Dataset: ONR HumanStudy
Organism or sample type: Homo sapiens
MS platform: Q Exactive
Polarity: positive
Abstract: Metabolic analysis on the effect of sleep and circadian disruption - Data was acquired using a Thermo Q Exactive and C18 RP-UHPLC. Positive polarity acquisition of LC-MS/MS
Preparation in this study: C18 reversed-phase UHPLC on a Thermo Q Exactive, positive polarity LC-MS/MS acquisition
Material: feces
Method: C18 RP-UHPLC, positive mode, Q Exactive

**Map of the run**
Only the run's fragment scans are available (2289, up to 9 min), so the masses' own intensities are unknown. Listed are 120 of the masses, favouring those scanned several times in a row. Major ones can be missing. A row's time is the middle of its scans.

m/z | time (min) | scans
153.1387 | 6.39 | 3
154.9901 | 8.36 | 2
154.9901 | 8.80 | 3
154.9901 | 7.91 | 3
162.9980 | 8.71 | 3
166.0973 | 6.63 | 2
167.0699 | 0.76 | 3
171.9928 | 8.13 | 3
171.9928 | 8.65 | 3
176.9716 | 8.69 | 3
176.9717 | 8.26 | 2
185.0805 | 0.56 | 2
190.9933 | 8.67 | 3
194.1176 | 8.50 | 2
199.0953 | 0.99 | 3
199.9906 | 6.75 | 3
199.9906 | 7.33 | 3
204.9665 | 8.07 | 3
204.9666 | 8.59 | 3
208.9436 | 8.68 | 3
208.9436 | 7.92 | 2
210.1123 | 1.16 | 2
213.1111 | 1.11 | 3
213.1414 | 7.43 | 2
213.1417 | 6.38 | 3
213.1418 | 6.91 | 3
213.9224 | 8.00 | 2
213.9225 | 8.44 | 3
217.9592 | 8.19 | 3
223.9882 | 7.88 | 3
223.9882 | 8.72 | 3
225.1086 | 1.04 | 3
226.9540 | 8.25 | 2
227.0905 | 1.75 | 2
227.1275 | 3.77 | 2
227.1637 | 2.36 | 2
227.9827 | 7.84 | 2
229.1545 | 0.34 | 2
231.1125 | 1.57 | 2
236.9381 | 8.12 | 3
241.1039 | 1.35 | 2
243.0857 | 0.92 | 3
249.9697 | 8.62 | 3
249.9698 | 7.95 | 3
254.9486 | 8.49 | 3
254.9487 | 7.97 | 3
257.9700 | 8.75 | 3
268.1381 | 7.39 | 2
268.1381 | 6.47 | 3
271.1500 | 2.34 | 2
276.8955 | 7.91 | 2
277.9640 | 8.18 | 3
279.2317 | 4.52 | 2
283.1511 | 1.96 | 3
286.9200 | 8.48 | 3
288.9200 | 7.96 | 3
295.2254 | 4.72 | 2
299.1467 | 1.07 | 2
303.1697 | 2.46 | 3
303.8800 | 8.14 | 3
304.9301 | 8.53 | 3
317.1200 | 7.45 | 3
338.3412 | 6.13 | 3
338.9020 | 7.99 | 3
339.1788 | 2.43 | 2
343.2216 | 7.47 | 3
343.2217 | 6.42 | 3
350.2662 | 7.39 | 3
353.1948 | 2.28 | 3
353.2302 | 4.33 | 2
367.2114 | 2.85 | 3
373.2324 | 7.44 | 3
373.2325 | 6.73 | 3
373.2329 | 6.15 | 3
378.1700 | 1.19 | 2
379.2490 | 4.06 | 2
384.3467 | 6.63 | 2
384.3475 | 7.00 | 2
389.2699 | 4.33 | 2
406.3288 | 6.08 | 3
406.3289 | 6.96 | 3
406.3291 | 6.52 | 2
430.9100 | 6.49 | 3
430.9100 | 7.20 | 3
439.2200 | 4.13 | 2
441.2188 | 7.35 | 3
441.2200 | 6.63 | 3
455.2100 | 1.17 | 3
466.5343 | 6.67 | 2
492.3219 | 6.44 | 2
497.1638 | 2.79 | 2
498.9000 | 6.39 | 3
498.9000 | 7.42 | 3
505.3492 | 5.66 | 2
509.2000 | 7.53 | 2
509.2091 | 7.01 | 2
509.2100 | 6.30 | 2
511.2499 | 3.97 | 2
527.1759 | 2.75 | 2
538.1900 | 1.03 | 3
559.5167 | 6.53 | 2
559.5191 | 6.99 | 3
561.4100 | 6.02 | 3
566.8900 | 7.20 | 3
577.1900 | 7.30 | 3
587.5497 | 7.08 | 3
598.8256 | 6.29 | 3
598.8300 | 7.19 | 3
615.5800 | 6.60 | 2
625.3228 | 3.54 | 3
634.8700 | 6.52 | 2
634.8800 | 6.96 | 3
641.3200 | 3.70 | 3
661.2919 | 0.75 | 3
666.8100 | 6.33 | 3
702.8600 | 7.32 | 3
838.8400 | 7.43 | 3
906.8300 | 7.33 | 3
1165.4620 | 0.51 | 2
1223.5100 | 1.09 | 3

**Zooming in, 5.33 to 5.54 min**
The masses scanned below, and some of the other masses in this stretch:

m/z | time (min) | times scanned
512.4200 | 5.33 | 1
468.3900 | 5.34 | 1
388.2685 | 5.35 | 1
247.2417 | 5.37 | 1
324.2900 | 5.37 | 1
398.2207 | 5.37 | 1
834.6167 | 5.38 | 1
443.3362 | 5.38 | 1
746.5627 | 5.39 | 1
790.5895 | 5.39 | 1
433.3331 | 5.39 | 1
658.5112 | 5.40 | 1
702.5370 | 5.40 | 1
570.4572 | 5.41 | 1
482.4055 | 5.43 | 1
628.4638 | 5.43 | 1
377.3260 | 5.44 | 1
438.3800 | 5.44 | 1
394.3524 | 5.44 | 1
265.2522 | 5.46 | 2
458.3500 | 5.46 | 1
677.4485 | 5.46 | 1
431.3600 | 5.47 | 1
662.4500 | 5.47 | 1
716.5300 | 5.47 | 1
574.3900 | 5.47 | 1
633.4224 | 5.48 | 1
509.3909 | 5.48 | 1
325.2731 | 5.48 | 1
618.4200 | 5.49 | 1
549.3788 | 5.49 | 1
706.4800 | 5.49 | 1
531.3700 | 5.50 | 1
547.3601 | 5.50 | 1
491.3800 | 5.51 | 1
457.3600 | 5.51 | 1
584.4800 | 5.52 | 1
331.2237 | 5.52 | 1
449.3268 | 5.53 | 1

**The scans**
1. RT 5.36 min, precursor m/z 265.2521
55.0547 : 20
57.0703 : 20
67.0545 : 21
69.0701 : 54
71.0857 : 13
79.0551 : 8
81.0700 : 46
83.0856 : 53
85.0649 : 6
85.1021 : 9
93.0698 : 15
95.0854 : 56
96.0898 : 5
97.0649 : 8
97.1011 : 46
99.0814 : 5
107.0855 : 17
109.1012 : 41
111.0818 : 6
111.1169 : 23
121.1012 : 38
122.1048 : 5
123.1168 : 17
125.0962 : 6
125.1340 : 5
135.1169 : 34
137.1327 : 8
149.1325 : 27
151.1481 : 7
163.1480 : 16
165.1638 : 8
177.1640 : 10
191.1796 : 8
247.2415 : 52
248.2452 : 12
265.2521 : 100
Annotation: The ion is C18H33O+. Class: Fatty Acyls.
Peak assignments: m/z 55.0547 C4H7+; m/z 57.0703 C4H9+; m/z 67.0545 C5H7+; m/z 69.0701 C5H9+; m/z 71.0857 C5H11+; m/z 79.0551 C6H7+; m/z 81.0700 C6H9+; m/z 83.0856 C6H11+; m/z 85.0649 C5H9O+; m/z 85.1021 C6H13+; m/z 93.0698 C7H9+; m/z 95.0854 C7H11+; m/z 97.0649 C6H9O+; m/z 97.1011 C7H13+; m/z 99.0814 C6H11O+; m/z 107.0855 C8H11+; m/z 109.1012 C8H13+; m/z 111.1169 C8H15+; m/z 121.1012 C9H13+; m/z 123.1168 C9H15+; m/z 135.1169 C10H15+; m/z 137.1327 C10H17+; m/z 149.1325 C11H17+; m/z 151.1481 C11H19+; m/z 163.1480 C12H19+; m/z 165.1638 C12H21+; m/z 177.1640 C13H21+ loss of C5H12O; m/z 191.1796 C14H23+ loss of C4H10O; m/z 247.2415 C18H31+ loss of H2O; m/z 265.2521 precursor

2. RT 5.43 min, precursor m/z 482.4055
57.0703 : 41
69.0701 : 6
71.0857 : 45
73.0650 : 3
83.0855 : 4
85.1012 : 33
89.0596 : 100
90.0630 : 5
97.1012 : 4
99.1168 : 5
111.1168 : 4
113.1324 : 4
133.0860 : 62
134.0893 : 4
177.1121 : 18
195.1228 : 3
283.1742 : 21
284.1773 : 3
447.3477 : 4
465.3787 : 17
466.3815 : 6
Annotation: Ion C25H56NO7+, likely [M+NH4]+ of C25H52O7; structure open. Class: Organooxygen compounds.
Peak assignments: m/z 57.0703 C4H9+; m/z 69.0701 C5H9+; m/z 71.0857 C5H11+; m/z 85.1012 C6H13+; m/z 97.1012 C7H13+; m/z 99.1168 C7H15+; m/z 283.1742 C12H27O7+; m/z 465.3787 C25H53O7+ loss of NH3

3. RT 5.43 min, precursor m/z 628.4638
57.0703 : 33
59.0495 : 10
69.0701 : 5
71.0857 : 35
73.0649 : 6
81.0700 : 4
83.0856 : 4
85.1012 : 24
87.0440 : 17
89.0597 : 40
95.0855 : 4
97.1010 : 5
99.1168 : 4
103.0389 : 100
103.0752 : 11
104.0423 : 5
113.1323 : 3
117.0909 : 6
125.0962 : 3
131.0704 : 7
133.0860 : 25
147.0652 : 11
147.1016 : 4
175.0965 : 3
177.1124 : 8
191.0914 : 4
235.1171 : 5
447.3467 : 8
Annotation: Tentatively CCCCCCCCCCCCCOCCOCCOCCOCCOCCOCCOCCOCCOCC(=O)O or a related isomer (C31H62O11, [M+NH4]+). Class: Carboxylic acids and derivatives.
Peak assignments: m/z 57.0703 C4H9+; m/z 59.0495 C3H7O+; m/z 69.0701 C5H9+; m/z 71.0857 C5H11+; m/z 73.0649 C4H9O+; m/z 83.0856 C6H11+; m/z 85.1012 C6H13+; m/z 87.0440 C4H7O2+; m/z 89.0597 C4H9O2+; m/z 95.0855 C7H11+; m/z 97.1010 C7H13+; m/z 99.1168 C7H15+; m/z 103.0389 C4H7O3+; m/z 103.0752 C5H11O2+; m/z 117.0909 C6H13O2+; m/z 131.0704 C6H11O3+; m/z 133.0860 C6H13O3+; m/z 147.0652 C6H11O4+; m/z 177.1124 C8H17O4+; m/z 235.1171 C10H19O6+

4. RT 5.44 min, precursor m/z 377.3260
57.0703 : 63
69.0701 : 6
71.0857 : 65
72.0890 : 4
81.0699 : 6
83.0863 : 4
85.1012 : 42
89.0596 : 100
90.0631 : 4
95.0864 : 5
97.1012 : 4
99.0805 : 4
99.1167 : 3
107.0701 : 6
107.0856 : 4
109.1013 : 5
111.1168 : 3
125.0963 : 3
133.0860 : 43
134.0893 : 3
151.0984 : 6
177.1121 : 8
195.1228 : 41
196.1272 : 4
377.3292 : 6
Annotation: Tentatively 2-[2-[2-(2-tridecoxyethoxy)ethoxy]ethoxy]ethanol, CCCCCCCCCCCCCOCCOCCOCCOCCO or a related isomer (C21H44O5, [M+H]+). Class: Organooxygen compounds.
Peak assignments: m/z 57.0703 C4H9+; m/z 69.0701 C5H9+; m/z 71.0857 C5H11+; m/z 81.0699 C6H9+; m/z 85.1012 C6H13+; m/z 95.0864 C7H11+; m/z 97.1012 C7H13+; m/z 107.0701 C4H11O3+; m/z 109.1013 C8H13+; m/z 195.1228 C8H19O5+; m/z 377.3292 precursor

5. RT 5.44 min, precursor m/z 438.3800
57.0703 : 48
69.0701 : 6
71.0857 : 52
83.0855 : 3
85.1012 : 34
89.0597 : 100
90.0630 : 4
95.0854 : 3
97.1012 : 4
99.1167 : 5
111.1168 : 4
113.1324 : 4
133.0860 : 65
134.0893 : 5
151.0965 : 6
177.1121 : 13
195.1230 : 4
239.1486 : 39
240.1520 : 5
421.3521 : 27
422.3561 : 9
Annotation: Ion C23H52NO6+, likely [M+NH4]+ of C23H48O6; structure open. Class: Organooxygen compounds.
Peak assignments: m/z 57.0703 C4H9+; m/z 69.0701 C5H9+; m/z 71.0857 C5H11+; m/z 85.1012 C6H13+; m/z 99.1167 C7H15+; m/z 151.0965 C6H15O4+; m/z 195.1230 C8H19O5+; m/z 239.1486 C10H23O6+; m/z 421.3521 C23H49O6+ loss of NH3

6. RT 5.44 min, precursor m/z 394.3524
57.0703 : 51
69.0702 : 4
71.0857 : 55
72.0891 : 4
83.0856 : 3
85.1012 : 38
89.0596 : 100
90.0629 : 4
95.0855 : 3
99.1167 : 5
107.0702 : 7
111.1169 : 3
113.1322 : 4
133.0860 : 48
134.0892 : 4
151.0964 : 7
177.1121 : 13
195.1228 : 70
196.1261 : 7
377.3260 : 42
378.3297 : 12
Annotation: Elutes with scan 4, and the two masses fit one molecule, C21H44O5, as [M+H]+ there and [M+NH4]+ here. The ion is then C21H48NO5+.
Peak assignments: m/z 57.0703 C4H9+; m/z 69.0702 C5H9+; m/z 71.0857 C5H11+; m/z 85.1012 C6H13+; m/z 99.1167 C7H15+; m/z 107.0702 C4H11O3+; m/z 151.0964 C6H15O4+; m/z 195.1228 C8H19O5+; m/z 377.3260 C21H45O5+ loss of NH3

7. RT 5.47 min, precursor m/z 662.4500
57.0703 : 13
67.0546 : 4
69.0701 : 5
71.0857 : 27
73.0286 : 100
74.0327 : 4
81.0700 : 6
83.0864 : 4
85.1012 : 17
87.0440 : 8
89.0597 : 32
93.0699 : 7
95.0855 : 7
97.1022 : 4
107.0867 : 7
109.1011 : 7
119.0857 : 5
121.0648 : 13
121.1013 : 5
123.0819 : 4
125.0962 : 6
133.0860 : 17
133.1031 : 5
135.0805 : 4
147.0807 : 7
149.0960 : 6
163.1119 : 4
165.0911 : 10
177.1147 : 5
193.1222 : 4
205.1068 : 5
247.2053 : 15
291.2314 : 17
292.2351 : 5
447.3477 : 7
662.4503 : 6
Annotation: Tentatively CCCCCCCCCc1ccc(OCCOCCOCCOCCOCCOCCOCCOCCOCCC(=O)O)cc1 or a related isomer (C34H60O11, [M+NH4]+).
Candidates for C34H60O11 [M+NH4]+, with the chance of each: 35% CCCCCCCCCc1ccc(OCCOCCOCCOCCOCCOCCOCCOCCOCCC(=O)O)cc1; 7% CCCCCCCCCc1ccc(OCCOCCOCCOCCOCCOCCOCCOCCOCC(=O)OC)cc1; 58% not listed
Peak assignments: m/z 57.0703 C4H9+; m/z 67.0546 C5H7+; m/z 69.0701 C5H9+; m/z 71.0857 C5H11+; m/z 73.0286 C3H5O2+; m/z 81.0700 C6H9+; m/z 85.1012 C6H13+; m/z 87.0440 C4H7O2+; m/z 89.0597 C4H9O2+; m/z 93.0699 C7H9+; m/z 95.0855 C7H11+; m/z 109.1011 C8H13+; m/z 119.0857 C9H11+; m/z 121.0648 C8H9O+; m/z 121.1013 C9H13+; m/z 133.0860 C6H13O3+; m/z 147.0807 C10H11O+; m/z 149.0960 C10H13O+; m/z 163.1119 C11H15O+; m/z 165.0911 C10H13O2+; m/z 205.1068 C9H17O5+; m/z 247.2053 C17H27O+; m/z 291.2314 C19H31O2+; m/z 662.4503 precursor

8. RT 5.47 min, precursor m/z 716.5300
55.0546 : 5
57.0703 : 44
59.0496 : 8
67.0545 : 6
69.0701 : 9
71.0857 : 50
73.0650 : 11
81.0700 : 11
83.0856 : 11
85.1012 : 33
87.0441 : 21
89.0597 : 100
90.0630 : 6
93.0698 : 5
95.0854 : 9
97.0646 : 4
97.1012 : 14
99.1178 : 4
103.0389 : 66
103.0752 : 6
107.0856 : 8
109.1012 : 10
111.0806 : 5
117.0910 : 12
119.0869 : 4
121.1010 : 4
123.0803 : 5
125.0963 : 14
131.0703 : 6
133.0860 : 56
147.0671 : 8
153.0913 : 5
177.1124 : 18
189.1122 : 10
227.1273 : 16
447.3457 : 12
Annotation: Low-mass fragments fit 109.1012 C8H13+, 107.0856 C8H11+, 103.0389 C4H7O3+, 97.1012 C7H13+, 95.0854 C7H11+, 93.0698 C7H9+, 89.0597 C4H9O2+, 87.0441 C4H7O2+, 85.1012 C6H13+, 83.0856 C6H11+, 81.0700 C6H9+, 71.0857 C5H11+, 69.0701 C5H9+, 67.0545 C5H7+, 59.0496 C3H7O+, 57.0703 C4H9+, 55.0546 C4H7+. Formula candidates: C39H74NO10+ 0.37.

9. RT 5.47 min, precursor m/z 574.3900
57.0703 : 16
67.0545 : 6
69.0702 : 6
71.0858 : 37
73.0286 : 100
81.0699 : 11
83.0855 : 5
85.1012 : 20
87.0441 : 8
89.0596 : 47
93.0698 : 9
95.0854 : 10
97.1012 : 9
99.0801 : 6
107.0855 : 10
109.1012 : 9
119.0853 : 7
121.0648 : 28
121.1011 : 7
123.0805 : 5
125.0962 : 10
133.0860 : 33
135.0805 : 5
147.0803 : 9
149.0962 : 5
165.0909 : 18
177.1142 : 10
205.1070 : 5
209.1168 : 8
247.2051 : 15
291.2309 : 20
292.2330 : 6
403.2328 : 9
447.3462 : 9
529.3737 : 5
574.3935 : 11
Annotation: Tentatively CCCCCCCCCc1ccc(OCCOCCOCCOCCOCCOCCOCCC(=O)O)cc1 or a related isomer (C30H52O9, [M+NH4]+).
Candidates for C30H52O9 [M+NH4]+, with the chance of each: 21% CCCCCCCCCc1ccc(OCCOCCOCCOCCOCCOCCOCCC(=O)O)cc1; 5% CCCCCCCCCc1ccc(OCCOCCOCCOCCOCCOCCOCCOC=O)cc1 (in silico); 74% not listed
Peak assignments: m/z 57.0703 C4H9+; m/z 67.0545 C5H7+; m/z 69.0702 C5H9+; m/z 71.0858 C5H11+; m/z 73.0286 C3H5O2+; m/z 81.0699 C6H9+; m/z 83.0855 C6H11+; m/z 85.1012 C6H13+; m/z 87.0441 C4H7O2+; m/z 89.0596 C4H9O2+; m/z 93.0698 C7H9+; m/z 95.0854 C7H11+; m/z 97.1012 C7H13+; m/z 99.0801 C6H11O+; m/z 107.0855 C8H11+; m/z 109.1012 C8H13+; m/z 119.0853 C9H11+; m/z 121.0648 C8H9O+; m/z 121.1011 C9H13+; m/z 133.0860 C6H13O3+; m/z 135.0805 C9H11O+; m/z 147.0803 C10H11O+; m/z 149.0962 C10H13O+; m/z 165.0909 C10H13O2+; m/z 177.1142 C11H15NO+•; m/z 205.1070 C9H17O5+; m/z 209.1168 C12H17O3+; m/z 247.2051 C17H27O+; m/z 291.2309 C19H31O2+; m/z 403.2328 C20H35O8+; m/z 447.3462 C28H47O4+; m/z 529.3737 C29H53O8+ loss of CH3NO; m/z 574.3935 precursor

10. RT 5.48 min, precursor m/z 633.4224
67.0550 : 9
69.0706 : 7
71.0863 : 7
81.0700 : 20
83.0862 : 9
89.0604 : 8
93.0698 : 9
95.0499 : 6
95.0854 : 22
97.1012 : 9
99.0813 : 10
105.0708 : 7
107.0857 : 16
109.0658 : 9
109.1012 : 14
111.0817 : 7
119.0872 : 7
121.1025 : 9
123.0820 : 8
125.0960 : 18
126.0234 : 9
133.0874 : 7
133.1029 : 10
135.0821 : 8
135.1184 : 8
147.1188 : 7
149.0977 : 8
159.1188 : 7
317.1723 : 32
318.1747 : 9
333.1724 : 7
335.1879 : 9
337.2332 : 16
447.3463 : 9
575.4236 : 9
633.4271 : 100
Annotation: Appears at about the same time as scan 3, and together they fit one molecule, C31H62O11, as [M+NH4]+ there and [M+Na]+ here. From this scan alone: Low-mass fragments fit 109.1012 C8H13+, 109.0658 C7H9O+, 107.0857 C8H11+, 105.0708 C8H9+, 99.0813 C6H11O+, 97.1012 C7H13+, 95.0854 C7H11+, 95.0499 C6H7O+, 93.0698 C7H9+, 89.0604 C4H9O2+, 83.0862 C6H11+, 81.0700 C6H9+, 71.0863 C5H11+, 69.0706 C5H9+, 67.0550 C5H7+.

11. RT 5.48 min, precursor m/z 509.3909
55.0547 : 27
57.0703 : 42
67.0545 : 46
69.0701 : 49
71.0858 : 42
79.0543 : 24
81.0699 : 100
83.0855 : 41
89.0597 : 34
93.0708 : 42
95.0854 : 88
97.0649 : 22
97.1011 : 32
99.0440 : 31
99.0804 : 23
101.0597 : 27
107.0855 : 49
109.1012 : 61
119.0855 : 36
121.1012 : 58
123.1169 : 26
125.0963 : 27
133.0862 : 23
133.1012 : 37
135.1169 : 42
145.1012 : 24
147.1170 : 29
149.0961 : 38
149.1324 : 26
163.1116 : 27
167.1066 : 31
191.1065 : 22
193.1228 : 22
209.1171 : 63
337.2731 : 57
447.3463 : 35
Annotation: Low-mass fragments fit 149.1324 C11H17+, 147.1170 C11H15+, 145.1012 C11H13+, 135.1169 C10H15+, 133.1012 C10H13+, 133.0862 C6H13O3+, 123.1169 C9H15+, 121.1012 C9H13+, 119.0855 C9H11+, 109.1012 C8H13+, 107.0855 C8H11+, 97.1011 C7H13+, 95.0854 C7H11+, 93.0708 C7H9+, 89.0597 C4H9O2+, 83.0855 C6H11+, 81.0699 C6H9+, 79.0543 C6H7+, 71.0858 C5H11+, 69.0701 C5H9+, 67.0545 C5H7+, 57.0703 C4H9+, 55.0547 C4H7+.

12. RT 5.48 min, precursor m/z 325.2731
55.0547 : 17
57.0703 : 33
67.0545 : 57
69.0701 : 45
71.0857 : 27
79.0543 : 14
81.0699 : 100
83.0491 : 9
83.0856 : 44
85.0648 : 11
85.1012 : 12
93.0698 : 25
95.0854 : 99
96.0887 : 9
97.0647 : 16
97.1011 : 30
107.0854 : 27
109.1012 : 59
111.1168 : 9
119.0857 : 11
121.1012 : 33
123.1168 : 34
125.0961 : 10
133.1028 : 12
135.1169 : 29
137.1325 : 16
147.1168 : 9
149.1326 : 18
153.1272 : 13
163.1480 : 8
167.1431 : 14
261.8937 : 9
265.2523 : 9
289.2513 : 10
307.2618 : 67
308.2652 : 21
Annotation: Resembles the [M+H-H2O]+ spectrum of FA 16:1 (m/z 237.2213); the precursor differs by +C4H8O2. That gives C20H37O3+. The scaffold is a hypothesis.
Peak assignments: m/z 55.0547 C4H7+; m/z 57.0703 C4H9+; m/z 67.0545 C5H7+; m/z 69.0701 C5H9+; m/z 71.0857 C5H11+; m/z 79.0543 C6H7+; m/z 81.0699 C6H9+; m/z 83.0856 C6H11+; m/z 85.0648 C5H9O+; m/z 85.1012 C6H13+; m/z 93.0698 C7H9+; m/z 95.0854 C7H11+; m/z 97.0647 C6H9O+; m/z 97.1011 C7H13+; m/z 107.0854 C8H11+; m/z 109.1012 C8H13+; m/z 111.1168 C8H15+; m/z 119.0857 C9H11+; m/z 121.1012 C9H13+; m/z 123.1168 C9H15+; m/z 135.1169 C10H15+; m/z 137.1325 C10H17+; m/z 149.1326 C11H17+; m/z 163.1480 C12H19+; m/z 307.2618 C20H35O2+ loss of H2O

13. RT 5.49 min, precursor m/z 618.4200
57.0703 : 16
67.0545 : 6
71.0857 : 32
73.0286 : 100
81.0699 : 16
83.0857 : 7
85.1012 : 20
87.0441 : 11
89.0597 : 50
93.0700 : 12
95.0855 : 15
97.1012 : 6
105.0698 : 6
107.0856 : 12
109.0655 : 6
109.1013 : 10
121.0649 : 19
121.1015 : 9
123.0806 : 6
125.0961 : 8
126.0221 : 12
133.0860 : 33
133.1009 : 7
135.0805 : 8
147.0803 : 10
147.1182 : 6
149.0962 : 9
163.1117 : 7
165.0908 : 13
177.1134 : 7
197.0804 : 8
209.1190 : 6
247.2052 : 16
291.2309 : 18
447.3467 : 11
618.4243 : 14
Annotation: Tentative composition C32H60NO10+.
Candidates for C32H56O10 [M+NH4]+, with the chance of each: 10% CCCCCCCCCc1ccc(OCCOCCOCCOCCOCCOCCOCCOCCOC=O)cc1 (in silico); 4% CCCCCCCCCc1ccc(OCCOCCOCCOCCOCCOCCOCCOCCC(=O)O)cc1; 86% not listed
Peak assignments: m/z 57.0703 C4H9+; m/z 67.0545 C5H7+; m/z 71.0857 C5H11+; m/z 73.0286 C3H5O2+; m/z 81.0699 C6H9+; m/z 83.0857 C6H11+; m/z 85.1012 C6H13+; m/z 87.0441 C4H7O2+; m/z 89.0597 C4H9O2+; m/z 93.0700 C7H9+; m/z 95.0855 C7H11+; m/z 97.1012 C7H13+; m/z 105.0698 C8H9+; m/z 107.0856 C8H11+; m/z 109.0655 C7H9O+; m/z 109.1013 C8H13+; m/z 121.0649 C8H9O+; m/z 121.1015 C9H13+; m/z 133.0860 C6H13O3+; m/z 133.1009 C10H13+; m/z 135.0805 C9H11O+; m/z 147.0803 C10H11O+; m/z 149.0962 C10H13O+; m/z 163.1117 C11H15O+; m/z 165.0908 C10H13O2+; m/z 197.0804 C10H13O4+; m/z 247.2052 C17H27O+; m/z 291.2309 C19H31O2+; m/z 618.4243 precursor

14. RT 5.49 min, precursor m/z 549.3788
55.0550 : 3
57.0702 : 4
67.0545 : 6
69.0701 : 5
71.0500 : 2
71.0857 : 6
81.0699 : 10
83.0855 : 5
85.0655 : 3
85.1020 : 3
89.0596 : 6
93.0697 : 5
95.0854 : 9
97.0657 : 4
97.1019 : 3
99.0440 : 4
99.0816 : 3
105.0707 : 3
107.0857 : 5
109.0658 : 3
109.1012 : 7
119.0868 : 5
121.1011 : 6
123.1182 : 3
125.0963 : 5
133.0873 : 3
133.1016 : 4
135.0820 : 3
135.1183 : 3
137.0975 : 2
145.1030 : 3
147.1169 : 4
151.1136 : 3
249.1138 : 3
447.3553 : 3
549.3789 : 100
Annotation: Formula candidates: C32H53O7+ 0.69. The first would be C32H52O7 as [M+H]+. Assuming C32H53O7+: peaks explained: 147.1169 C11H15+, 133.1016 C10H13+, 121.1011 C9H13+, 109.1012 C8H13+, 109.0658 C7H9O+, 107.0857 C8H11+, 105.0707 C8H9+, 99.0440 C5H7O2+, 97.1019 C7H13+, 97.0657 C6H9O+, 95.0854 C7H11+, 93.0697 C7H9+, 85.1020 C6H13+, 85.0655 C5H9O+, 83.0855 C6H11+, 81.0699 C6H9+, 71.0857 C5H11+, 71.0500 C4H7O+, 69.0701 C5H9+, 67.0545 C5H7+, 57.0702 C4H9+, 55.0550 C4H7+.

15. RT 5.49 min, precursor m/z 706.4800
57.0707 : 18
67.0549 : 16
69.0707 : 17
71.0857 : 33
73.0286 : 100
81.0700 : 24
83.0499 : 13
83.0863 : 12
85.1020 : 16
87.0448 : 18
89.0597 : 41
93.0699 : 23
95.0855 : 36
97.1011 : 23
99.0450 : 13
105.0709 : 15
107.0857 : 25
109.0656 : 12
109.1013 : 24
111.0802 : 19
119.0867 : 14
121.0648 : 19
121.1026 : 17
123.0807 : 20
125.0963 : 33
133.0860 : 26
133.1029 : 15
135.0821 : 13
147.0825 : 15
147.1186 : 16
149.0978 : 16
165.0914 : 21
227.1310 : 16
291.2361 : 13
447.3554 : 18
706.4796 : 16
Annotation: Low-mass fragments fit 109.1013 C8H13+, 109.0656 C7H9O+, 107.0857 C8H11+, 105.0709 C8H9+, 99.0450 C5H7O2+, 97.1011 C7H13+, 95.0855 C7H11+, 93.0699 C7H9+, 89.0597 C4H9O2+, 87.0448 C4H7O2+, 85.1020 C6H13+, 83.0863 C6H11+, 83.0499 C5H7O+, 81.0700 C6H9+, 73.0286 C3H5O2+, 71.0857 C5H11+, 69.0707 C5H9+, 67.0549 C5H7+, 57.0707 C4H9+.

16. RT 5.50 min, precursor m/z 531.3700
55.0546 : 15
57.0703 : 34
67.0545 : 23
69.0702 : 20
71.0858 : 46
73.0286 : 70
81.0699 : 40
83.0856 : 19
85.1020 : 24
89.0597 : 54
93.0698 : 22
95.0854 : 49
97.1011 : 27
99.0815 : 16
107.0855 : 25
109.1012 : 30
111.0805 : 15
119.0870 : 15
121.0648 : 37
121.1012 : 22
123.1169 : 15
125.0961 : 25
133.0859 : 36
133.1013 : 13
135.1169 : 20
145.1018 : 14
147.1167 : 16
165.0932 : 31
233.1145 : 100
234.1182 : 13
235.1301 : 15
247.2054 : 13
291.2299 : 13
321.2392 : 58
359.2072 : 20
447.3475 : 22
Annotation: Tentative composition C28H52NO8+. The selected precursor is its M+1 isotope peak.

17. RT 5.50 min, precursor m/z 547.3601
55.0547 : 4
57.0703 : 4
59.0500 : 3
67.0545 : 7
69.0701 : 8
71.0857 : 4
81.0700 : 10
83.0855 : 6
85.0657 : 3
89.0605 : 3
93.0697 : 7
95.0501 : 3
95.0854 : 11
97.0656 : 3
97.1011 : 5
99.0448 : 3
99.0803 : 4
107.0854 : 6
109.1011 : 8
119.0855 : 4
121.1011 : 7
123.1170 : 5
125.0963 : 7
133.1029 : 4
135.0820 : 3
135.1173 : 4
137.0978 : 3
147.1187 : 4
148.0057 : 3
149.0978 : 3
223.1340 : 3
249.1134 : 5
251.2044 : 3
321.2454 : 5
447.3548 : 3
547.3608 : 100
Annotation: Tentative composition C27H56KO8+. This ion alone may not settle the call.
Peak assignments: m/z 55.0547 C4H7+; m/z 57.0703 C4H9+; m/z 59.0500 C3H7O+; m/z 67.0545 C5H7+; m/z 69.0701 C5H9+; m/z 71.0857 C5H11+; m/z 81.0700 C6H9+; m/z 83.0855 C6H11+; m/z 85.0657 C5H9O+; m/z 93.0697 C7H9+; m/z 95.0501 C6H7O+; m/z 95.0854 C7H11+; m/z 97.0656 C6H9O+; m/z 97.1011 C7H13+; m/z 99.0448 C5H7O2+; m/z 99.0803 C6H11O+; m/z 107.0854 C8H11+; m/z 109.1011 C8H13+; m/z 119.0855 C9H11+; m/z 121.1011 C9H13+; m/z 123.1170 C9H15+; m/z 135.1173 C10H15+; m/z 223.1340 C13H19O3+; m/z 547.3608 precursor

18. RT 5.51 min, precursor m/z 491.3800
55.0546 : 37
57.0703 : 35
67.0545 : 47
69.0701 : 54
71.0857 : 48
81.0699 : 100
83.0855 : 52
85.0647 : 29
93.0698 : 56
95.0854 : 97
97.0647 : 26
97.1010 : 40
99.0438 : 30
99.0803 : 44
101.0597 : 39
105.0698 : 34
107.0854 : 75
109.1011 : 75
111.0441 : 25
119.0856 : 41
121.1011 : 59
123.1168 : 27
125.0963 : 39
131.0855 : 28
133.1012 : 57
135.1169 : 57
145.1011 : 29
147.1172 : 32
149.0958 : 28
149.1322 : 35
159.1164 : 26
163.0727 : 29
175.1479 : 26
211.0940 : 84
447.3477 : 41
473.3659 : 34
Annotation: Low-mass fragments fit 159.1164 C12H15+, 149.1322 C11H17+, 147.1172 C11H15+, 145.1011 C11H13+, 135.1169 C10H15+, 133.1012 C10H13+, 131.0855 C10H11+, 123.1168 C9H15+, 121.1011 C9H13+, 119.0856 C9H11+, 109.1011 C8H13+, 107.0854 C8H11+, 105.0698 C8H9+, 97.1010 C7H13+, 95.0854 C7H11+, 93.0698 C7H9+, 83.0855 C6H11+, 81.0699 C6H9+, 71.0857 C5H11+, 69.0701 C5H9+, 67.0545 C5H7+, 57.0703 C4H9+, 55.0546 C4H7+. Formula candidates: C24H51N4O6+ 0.41.

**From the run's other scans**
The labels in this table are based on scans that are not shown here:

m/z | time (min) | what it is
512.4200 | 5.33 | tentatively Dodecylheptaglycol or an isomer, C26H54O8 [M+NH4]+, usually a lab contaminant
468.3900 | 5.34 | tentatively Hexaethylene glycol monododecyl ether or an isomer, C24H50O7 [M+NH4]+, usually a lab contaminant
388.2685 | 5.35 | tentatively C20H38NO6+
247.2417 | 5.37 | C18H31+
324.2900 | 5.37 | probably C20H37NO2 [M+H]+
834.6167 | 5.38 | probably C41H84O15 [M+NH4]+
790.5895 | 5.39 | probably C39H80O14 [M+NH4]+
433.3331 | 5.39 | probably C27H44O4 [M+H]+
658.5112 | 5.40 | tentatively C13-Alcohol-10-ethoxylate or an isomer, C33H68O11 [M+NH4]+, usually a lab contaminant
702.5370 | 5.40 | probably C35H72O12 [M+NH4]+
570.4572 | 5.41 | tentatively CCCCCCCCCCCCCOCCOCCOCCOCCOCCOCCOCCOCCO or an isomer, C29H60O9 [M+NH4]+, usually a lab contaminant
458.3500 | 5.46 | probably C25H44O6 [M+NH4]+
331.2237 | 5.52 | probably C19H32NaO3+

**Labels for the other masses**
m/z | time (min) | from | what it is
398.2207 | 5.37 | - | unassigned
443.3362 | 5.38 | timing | probably [M+Na]+ of the molecule that gives 438.3800 (C23H48O6), in a PEG-type series, so probably a contaminant
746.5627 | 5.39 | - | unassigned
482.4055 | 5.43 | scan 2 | probably C25H52O7 [M+NH4]+, in a PEG-type series, so probably a contaminant
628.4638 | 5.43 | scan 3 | tentatively CCCCCCCCCCCCCOCCOCCOCCOCCOCCOCCOCCOCCOCC(=O)O or an isomer, C31H62O11 [M+NH4]+, usually a lab contaminant
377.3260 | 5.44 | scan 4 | tentatively 2-[2-[2-(2-tridecoxyethoxy)ethoxy]ethoxy]ethanol or an isomer, C21H44O5 [M+H]+, usually a lab contaminant
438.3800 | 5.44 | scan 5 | probably C23H48O6 [M+NH4]+, in a PEG-type series, so probably a contaminant
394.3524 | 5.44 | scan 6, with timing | probably [M+NH4]+ of the molecule that gives 377.3260 (C21H44O5), usually a lab contaminant
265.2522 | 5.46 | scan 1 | C18H33O+
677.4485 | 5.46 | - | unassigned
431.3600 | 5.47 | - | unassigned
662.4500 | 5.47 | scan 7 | tentatively CCCCCCCCCc1ccc(OCCOCCOCCOCCOCCOCCOCCOCCOCCC(=O)O)cc1 or an isomer, C34H60O11 [M+NH4]+, usually a lab contaminant
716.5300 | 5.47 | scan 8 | unassigned
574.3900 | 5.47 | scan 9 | tentatively CCCCCCCCCc1ccc(OCCOCCOCCOCCOCCOCCOCCC(=O)O)cc1 or an isomer, C30H52O9 [M+NH4]+, usually a lab contaminant
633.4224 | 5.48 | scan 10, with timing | probably [M+Na]+ of the molecule that gives 628.4638 (C31H62O11), usually a lab contaminant
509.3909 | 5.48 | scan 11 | unassigned
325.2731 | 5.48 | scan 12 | C20H37O3+
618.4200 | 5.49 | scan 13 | tentatively C32H60NO10+
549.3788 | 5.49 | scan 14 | unassigned
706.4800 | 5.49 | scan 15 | unassigned
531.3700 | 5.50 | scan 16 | perhaps an isotope peak of C28H52NO8+
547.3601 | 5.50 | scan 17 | tentatively C27H56KO8+
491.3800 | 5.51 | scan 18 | unassigned
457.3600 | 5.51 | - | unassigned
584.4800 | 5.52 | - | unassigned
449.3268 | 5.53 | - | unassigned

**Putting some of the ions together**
- At 5.43 min, 2 masses probably come from one molecule, tentatively CCCCCCCCCCCCCOCCOCCOCCOCCOCCOCCOCCOCCOCC(=O)O or an isomer (C31H62O11), usually a lab contaminant: 628.4638 [M+NH4]+ and 633.4224 [M+Na]+.
- At 5.44 min, 2 masses probably come from one molecule, tentatively 2-[2-[2-(2-tridecoxyethoxy)ethoxy]ethoxy]ethanol or an isomer (C21H44O5), usually a lab contaminant: 377.3260 [M+H]+ and 394.3524 [M+NH4]+.
- At 5.44 min, 2 masses probably come from one molecule, C23H48O6, in a PEG-type series, so probably a contaminant: 438.3800 [M+NH4]+ and 443.3362 [M+Na]+.